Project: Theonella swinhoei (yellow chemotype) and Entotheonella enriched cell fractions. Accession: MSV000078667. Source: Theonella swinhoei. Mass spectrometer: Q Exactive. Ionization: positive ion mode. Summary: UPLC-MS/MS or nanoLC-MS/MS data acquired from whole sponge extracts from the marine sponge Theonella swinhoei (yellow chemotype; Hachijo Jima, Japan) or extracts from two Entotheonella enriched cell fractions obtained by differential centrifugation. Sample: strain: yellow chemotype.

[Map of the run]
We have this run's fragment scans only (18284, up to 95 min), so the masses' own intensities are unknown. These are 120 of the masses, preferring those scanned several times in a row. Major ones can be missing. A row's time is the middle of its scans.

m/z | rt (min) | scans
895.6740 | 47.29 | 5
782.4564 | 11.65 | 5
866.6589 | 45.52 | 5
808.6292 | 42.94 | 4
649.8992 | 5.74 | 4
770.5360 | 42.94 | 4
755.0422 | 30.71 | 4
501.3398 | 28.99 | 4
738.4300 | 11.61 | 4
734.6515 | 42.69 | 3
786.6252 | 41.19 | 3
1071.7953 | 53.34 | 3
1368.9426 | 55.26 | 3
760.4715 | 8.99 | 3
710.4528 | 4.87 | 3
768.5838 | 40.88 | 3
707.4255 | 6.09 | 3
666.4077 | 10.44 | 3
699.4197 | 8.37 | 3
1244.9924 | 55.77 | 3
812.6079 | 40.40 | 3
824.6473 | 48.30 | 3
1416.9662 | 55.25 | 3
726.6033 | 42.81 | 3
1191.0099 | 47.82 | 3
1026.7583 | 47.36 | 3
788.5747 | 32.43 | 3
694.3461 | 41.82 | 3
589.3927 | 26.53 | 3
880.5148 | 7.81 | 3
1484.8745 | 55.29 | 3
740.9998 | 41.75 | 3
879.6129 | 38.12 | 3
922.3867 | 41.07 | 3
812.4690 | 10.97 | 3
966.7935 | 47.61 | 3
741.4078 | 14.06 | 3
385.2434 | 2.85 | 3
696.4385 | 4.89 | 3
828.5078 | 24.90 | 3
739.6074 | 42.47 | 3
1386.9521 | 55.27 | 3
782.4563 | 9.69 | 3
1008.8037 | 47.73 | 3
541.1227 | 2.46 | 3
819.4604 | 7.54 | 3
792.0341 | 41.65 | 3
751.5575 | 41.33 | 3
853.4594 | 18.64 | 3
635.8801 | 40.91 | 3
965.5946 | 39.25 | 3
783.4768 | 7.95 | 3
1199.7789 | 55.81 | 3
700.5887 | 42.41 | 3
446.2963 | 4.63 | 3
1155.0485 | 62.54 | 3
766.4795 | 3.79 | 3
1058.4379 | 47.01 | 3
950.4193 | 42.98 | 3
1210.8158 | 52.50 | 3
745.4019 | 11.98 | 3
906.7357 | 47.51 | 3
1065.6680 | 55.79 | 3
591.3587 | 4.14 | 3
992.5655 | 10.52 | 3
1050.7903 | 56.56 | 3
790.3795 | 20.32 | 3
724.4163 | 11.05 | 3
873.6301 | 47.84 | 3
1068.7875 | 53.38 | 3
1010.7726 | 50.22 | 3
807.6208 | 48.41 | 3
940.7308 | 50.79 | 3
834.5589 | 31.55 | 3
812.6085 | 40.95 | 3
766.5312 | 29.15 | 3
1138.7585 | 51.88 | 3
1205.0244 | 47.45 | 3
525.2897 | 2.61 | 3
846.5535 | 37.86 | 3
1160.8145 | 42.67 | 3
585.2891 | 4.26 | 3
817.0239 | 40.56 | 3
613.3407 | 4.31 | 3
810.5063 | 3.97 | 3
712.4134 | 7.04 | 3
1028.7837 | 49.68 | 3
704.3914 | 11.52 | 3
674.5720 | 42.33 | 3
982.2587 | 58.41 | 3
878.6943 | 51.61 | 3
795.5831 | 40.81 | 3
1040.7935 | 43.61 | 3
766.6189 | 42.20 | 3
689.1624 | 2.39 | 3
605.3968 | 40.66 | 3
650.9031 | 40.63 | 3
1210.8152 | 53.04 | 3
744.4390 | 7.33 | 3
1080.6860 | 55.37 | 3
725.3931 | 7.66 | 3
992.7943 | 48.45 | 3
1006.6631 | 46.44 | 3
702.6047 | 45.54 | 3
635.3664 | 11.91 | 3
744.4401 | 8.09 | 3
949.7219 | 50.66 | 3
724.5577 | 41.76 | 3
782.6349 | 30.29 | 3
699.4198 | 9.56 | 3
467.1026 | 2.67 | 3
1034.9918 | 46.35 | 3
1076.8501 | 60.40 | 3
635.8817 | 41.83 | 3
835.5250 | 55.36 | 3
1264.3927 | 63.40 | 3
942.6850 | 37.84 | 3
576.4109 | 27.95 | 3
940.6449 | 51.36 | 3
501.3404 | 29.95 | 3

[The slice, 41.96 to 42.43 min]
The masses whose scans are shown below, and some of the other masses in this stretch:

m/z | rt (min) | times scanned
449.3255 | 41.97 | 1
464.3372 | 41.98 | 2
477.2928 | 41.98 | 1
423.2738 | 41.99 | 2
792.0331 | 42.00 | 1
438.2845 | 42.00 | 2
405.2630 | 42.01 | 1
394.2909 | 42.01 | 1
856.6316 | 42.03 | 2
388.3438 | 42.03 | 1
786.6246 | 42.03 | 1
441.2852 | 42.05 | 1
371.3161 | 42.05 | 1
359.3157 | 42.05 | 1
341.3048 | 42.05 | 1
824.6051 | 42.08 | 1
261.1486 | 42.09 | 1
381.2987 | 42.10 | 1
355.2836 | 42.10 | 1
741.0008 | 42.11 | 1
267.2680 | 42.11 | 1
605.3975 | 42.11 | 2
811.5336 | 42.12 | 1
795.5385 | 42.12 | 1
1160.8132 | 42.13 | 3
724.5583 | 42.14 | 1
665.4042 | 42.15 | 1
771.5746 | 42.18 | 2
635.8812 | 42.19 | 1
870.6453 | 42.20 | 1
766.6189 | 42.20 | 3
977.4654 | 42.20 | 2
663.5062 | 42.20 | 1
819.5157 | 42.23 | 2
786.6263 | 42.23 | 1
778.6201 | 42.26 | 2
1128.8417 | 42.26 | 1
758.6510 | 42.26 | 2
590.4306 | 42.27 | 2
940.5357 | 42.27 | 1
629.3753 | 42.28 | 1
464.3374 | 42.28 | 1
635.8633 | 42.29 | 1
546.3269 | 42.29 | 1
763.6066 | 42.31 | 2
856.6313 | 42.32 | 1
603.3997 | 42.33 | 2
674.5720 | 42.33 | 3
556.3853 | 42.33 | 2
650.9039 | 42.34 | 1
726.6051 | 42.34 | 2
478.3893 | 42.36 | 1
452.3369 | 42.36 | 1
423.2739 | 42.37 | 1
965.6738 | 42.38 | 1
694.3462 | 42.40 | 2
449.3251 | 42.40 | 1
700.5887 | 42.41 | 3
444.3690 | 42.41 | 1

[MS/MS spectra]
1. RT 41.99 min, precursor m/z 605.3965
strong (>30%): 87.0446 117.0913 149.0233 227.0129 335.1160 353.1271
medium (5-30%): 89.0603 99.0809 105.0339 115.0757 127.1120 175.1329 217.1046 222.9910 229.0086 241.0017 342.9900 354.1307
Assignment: By mass alone: 89.0603 C4H9O2+, 87.0446 C4H7O2+.

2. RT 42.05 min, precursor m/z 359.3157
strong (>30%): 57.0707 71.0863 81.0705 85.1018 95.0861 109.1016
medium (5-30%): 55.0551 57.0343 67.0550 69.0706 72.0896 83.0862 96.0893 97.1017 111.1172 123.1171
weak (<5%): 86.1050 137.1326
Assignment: Fragment formulas: 95.0861 C7H11+, 85.1018 C6H13+, 71.0863 C5H11+, 57.0707 C4H9+. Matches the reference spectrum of MG 18:0: C21H42O4, ion [M+H]+. Compound class: monoacylglycerol.

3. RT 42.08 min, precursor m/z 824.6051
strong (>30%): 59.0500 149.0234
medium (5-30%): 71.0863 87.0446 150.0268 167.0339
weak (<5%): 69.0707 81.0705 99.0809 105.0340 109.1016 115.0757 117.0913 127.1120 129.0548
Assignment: By mass alone: 87.0446 C4H7O2+, 71.0863 C5H11+, 59.0500 C3H7O+.

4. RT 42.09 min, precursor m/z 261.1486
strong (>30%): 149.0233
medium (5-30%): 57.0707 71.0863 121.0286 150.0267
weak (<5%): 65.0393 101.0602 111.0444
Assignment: Fragments: 121.0286 C7H5O2+, 71.0863 C5H11+, 57.0707 C4H9+. [M+H-H2O]+ of C16H22O4; best candidate, uncertain: MEHP, CCCCC(CC)COC(=O)c1ccccc1C(=O)O. Likely class: Benzene and substituted derivatives.
Possible structures for C16H22O4 [M+H-H2O]+ (probability):
- MEHP, CCCCC(CC)COC(=O)c1ccccc1C(=O)O (65%)
- Octyl hydrogen phthalate, CCCCCCCCOC(=O)c1ccccc1C(=O)O (9%)
- not listed (26%)

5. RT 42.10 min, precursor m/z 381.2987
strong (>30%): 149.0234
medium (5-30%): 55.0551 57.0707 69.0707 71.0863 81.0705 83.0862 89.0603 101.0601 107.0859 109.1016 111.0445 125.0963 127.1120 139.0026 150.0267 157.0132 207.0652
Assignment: Appears at about the same time as scan 2, and together they fit one molecule, C21H42O4, as [M+H]+ there and [M+Na]+ here. The ion is then C21H42NaO4+.

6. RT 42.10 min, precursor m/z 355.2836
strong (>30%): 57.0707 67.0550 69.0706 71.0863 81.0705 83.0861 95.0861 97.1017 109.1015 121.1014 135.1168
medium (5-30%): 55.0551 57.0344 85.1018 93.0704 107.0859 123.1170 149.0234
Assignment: Assigned ions: 95.0861 C7H11+, 83.0861 C6H11+, 81.0705 C6H9+, 69.0706 C5H9+. C21H39O4+; most likely C21H38O4 as [M+H]+. No structure assigned. Likely class: Fatty Acyls.

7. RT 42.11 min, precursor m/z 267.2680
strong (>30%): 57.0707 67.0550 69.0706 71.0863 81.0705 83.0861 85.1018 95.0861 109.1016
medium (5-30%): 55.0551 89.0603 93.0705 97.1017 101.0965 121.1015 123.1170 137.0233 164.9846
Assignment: Fragment formulas: 95.0861 C7H11+, 71.0863 C5H11+, 57.0707 C4H9+. The ion is C18H35O+. Likely class: Fatty Acyls.

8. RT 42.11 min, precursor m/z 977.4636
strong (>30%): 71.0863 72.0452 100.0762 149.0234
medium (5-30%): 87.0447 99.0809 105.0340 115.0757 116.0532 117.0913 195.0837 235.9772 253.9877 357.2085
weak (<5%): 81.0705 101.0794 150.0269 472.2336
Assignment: By mass alone: 87.0447 C4H7O2+, 72.0452 C3H6NO+, 71.0863 C5H11+.

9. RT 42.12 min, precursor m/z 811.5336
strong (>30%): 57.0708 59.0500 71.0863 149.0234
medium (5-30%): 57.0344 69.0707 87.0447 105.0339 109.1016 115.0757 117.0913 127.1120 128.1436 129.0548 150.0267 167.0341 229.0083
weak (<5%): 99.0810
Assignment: By mass alone: 128.1436 C8H18N+, 71.0863 C5H11+, 59.0500 C3H7O+, 57.0708 C4H9+, 57.0344 C3H5O+.

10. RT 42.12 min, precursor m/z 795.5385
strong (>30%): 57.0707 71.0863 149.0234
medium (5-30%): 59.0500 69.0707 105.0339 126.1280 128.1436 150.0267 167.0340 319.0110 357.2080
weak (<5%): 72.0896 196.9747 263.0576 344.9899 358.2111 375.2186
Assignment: By mass alone: 128.1436 C8H18N+, 126.1280 C8H16N+, 71.0863 C5H11+, 59.0500 C3H7O+, 57.0707 C4H9+.

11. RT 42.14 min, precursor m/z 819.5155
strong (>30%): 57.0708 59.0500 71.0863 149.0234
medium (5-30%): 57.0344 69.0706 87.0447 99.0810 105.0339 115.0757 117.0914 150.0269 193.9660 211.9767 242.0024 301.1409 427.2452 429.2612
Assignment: By mass alone: 87.0447 C4H7O2+, 71.0863 C5H11+, 59.0500 C3H7O+, 57.0708 C4H9+, 57.0344 C3H5O+.

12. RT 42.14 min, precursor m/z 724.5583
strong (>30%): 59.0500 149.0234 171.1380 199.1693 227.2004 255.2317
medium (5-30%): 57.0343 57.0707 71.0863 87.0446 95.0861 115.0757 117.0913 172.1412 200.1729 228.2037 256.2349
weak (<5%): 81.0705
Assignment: Assigned ions: 227.2004 C14H27O2+, 199.1693 C12H23O2+. C38H78NO11+; most likely C38H74O11 as [M+NH4]+. No structure assigned. Likely class: Glycerolipids.
Possible structures for C38H74O11 [M+NH4]+ (probability):
- CCCCCCCCCCCC(=O)OCCOCCOCCOCCOCCOCCOCCOCCOC(=O)CCCCCCCCC (48%)
- CCCCCCCCCCCCCC(=O)OCCOCCOCCOCCOCCOCCOCCOCCOC(=O)CCCCCCC (in silico) (6%)
- not listed (46%)

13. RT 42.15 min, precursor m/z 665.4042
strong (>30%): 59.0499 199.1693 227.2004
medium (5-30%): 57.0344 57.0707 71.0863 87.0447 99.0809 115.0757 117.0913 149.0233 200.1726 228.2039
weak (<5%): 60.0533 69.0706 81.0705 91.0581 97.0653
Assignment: By mass alone: 87.0447 C4H7O2+, 71.0863 C5H11+, 59.0499 C3H7O+, 57.0707 C4H9+, 57.0344 C3H5O+. Tentative formulas, best first: C40H57O8+ 0.10.

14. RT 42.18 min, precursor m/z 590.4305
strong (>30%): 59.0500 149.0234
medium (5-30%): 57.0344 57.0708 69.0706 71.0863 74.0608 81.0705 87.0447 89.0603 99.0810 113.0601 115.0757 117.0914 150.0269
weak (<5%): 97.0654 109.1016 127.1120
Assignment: By mass alone: 87.0447 C4H7O2+, 74.0608 C3H8NO+, 71.0863 C5H11+, 59.0500 C3H7O+, 57.0708 C4H9+.

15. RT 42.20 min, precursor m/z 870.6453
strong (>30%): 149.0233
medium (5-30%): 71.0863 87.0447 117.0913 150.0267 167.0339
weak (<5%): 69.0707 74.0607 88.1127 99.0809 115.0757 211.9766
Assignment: By mass alone: 87.0447 C4H7O2+, 71.0863 C5H11+.

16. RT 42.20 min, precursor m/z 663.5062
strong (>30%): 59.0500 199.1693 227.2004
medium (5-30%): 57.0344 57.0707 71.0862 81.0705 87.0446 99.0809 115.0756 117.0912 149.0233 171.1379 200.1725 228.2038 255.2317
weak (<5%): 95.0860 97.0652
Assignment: By mass alone: 87.0446 C4H7O2+, 71.0862 C5H11+, 59.0500 C3H7O+, 57.0707 C4H9+, 57.0344 C3H5O+. Tentative formulas, best first: C36H71O10+ 0.17.

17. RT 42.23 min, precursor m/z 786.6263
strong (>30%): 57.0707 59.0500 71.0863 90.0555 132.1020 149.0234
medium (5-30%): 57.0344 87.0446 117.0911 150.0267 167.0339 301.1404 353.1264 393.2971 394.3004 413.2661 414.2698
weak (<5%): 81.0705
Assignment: By mass alone: 90.0555 C3H8NO2+, 71.0863 C5H11+, 59.0500 C3H7O+, 57.0707 C4H9+, 57.0344 C3H5O+.

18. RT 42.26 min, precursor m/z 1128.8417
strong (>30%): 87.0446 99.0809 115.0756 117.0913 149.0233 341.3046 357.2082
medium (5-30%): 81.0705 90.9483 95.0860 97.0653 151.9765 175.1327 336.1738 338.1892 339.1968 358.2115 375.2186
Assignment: By mass alone: 87.0446 C4H7O2+, 81.0705 C6H9+.

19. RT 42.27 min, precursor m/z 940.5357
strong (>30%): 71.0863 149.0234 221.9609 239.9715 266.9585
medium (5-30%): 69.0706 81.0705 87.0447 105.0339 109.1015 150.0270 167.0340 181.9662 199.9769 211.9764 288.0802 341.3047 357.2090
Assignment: By mass alone: 87.0447 C4H7O2+, 81.0705 C6H9+, 71.0863 C5H11+, 69.0706 C5H9+.

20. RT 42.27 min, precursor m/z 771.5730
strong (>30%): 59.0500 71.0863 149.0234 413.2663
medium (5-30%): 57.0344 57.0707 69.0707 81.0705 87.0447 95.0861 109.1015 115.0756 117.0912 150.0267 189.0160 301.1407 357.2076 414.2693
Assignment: By mass alone: 87.0447 C4H7O2+, 71.0863 C5H11+, 59.0500 C3H7O+, 57.0707 C4H9+, 57.0344 C3H5O+.

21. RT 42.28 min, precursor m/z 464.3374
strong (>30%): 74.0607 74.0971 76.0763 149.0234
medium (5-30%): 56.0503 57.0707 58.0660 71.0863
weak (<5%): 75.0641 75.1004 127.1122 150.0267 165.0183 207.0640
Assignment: Tentative formulas, best first: C27H46NO5+ 0.72. The first would be C27H45NO5 as [M+H]+. Under C27H46NO5+: peaks explained: 76.0763 C3H10NO+, 74.0971 C4H12N+, 74.0607 C3H8NO+.

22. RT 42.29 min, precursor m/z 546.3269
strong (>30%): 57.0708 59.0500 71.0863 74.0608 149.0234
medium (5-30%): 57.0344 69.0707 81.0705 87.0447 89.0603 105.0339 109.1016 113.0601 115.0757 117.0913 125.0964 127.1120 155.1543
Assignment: By mass alone: 87.0447 C4H7O2+, 74.0608 C3H8NO+, 71.0863 C5H11+, 59.0500 C3H7O+, 57.0708 C4H9+.

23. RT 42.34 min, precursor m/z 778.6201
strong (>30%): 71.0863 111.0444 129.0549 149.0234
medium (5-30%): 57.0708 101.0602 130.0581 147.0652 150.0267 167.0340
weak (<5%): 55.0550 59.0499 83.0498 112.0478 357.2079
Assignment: By mass alone: 71.0863 C5H11+, 57.0708 C4H9+.

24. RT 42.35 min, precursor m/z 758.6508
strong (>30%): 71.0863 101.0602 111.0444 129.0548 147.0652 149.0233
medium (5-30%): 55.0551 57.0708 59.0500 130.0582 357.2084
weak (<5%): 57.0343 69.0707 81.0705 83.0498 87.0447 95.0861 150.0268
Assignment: Likely Di(2-ethylhexyl) adipate, CCCCC(CC)COC(=O)CCCCC(=O)OCC(CC)CCCC (C22H42O4, [2M+NH4]+). Likely class: Fatty Acyls. This ion alone may not settle the call.

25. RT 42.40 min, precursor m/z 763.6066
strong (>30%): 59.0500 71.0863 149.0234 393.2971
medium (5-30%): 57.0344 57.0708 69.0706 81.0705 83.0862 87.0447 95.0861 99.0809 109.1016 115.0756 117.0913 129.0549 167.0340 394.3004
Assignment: By mass alone: 87.0447 C4H7O2+, 71.0863 C5H11+, 59.0500 C3H7O+, 57.0708 C4H9+, 57.0344 C3H5O+.

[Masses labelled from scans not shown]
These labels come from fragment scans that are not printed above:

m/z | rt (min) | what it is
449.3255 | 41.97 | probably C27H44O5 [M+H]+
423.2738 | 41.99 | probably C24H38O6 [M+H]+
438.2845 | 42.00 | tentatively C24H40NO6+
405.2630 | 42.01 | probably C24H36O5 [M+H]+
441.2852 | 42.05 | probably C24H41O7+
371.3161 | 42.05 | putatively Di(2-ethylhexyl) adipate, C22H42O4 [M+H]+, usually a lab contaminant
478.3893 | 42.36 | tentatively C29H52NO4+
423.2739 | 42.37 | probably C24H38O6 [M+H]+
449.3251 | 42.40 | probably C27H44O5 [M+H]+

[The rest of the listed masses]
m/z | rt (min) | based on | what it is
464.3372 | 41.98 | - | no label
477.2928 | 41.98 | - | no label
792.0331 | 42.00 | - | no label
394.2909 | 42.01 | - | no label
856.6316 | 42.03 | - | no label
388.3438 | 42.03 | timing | probably [M+NH4]+ of the molecule that gives 371.3161 (putatively Di(2-ethylhexyl) adipate), usually a lab contaminant
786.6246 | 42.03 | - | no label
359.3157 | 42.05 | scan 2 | putatively MG 18:0, C21H42O4 [M+H]+
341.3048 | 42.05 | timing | probably [M+H-H2O]+ of the molecule that gives 359.3157 (putatively MG 18:0)
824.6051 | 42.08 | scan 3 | no label
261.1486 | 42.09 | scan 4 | tentatively MEHP, C16H22O4 [M+H-H2O]+, usually a lab contaminant
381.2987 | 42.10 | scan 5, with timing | probably [M+Na]+ of the molecule that gives 359.3157 (putatively MG 18:0)
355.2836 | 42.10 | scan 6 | probably C21H38O4 [M+H]+
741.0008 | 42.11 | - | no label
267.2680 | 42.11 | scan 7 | C18H35O+
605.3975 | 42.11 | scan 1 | no label
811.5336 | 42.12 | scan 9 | no label
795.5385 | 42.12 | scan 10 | no label
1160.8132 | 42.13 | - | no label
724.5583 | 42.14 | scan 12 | probably C38H74O11 [M+NH4]+
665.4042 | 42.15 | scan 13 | no label
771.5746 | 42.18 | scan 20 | no label
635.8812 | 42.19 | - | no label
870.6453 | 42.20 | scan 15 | no label
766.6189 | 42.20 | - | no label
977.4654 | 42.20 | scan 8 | no label
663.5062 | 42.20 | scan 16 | no label
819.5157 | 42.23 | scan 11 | no label
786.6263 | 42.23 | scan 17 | no label
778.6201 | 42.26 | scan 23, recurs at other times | no label (perhaps background, or a peak's tail)
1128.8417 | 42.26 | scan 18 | no label
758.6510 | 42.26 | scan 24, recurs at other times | likely Di(2-ethylhexyl) adipate, C22H42O4 [2M+NH4]+, usually a lab contaminant (perhaps background, or a peak's tail)
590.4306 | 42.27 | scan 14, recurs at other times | no label (perhaps background, or a peak's tail)
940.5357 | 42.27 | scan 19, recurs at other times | no label (perhaps background, or a peak's tail)
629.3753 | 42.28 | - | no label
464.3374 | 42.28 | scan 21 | no label
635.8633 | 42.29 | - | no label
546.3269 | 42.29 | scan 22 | no label
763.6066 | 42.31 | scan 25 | no label
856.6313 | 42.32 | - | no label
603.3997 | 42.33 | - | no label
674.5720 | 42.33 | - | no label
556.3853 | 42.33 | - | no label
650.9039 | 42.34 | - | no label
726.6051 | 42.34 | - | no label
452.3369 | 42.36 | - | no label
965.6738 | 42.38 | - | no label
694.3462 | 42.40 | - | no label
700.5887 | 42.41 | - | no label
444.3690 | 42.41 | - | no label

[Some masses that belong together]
- At 42.05 min, 2 masses probably come from one molecule, putatively Di(2-ethylhexyl) adipate (C22H42O4), usually a lab contaminant: 371.3161 [M+H]+ and 388.3438 [M+NH4]+.
- At 42.05 min, 3 masses probably come from one molecule, putatively MG 18:0 (C21H42O4): 359.3157 [M+H]+, 381.2987 [M+Na]+ and 341.3048 [M+H-H2O]+.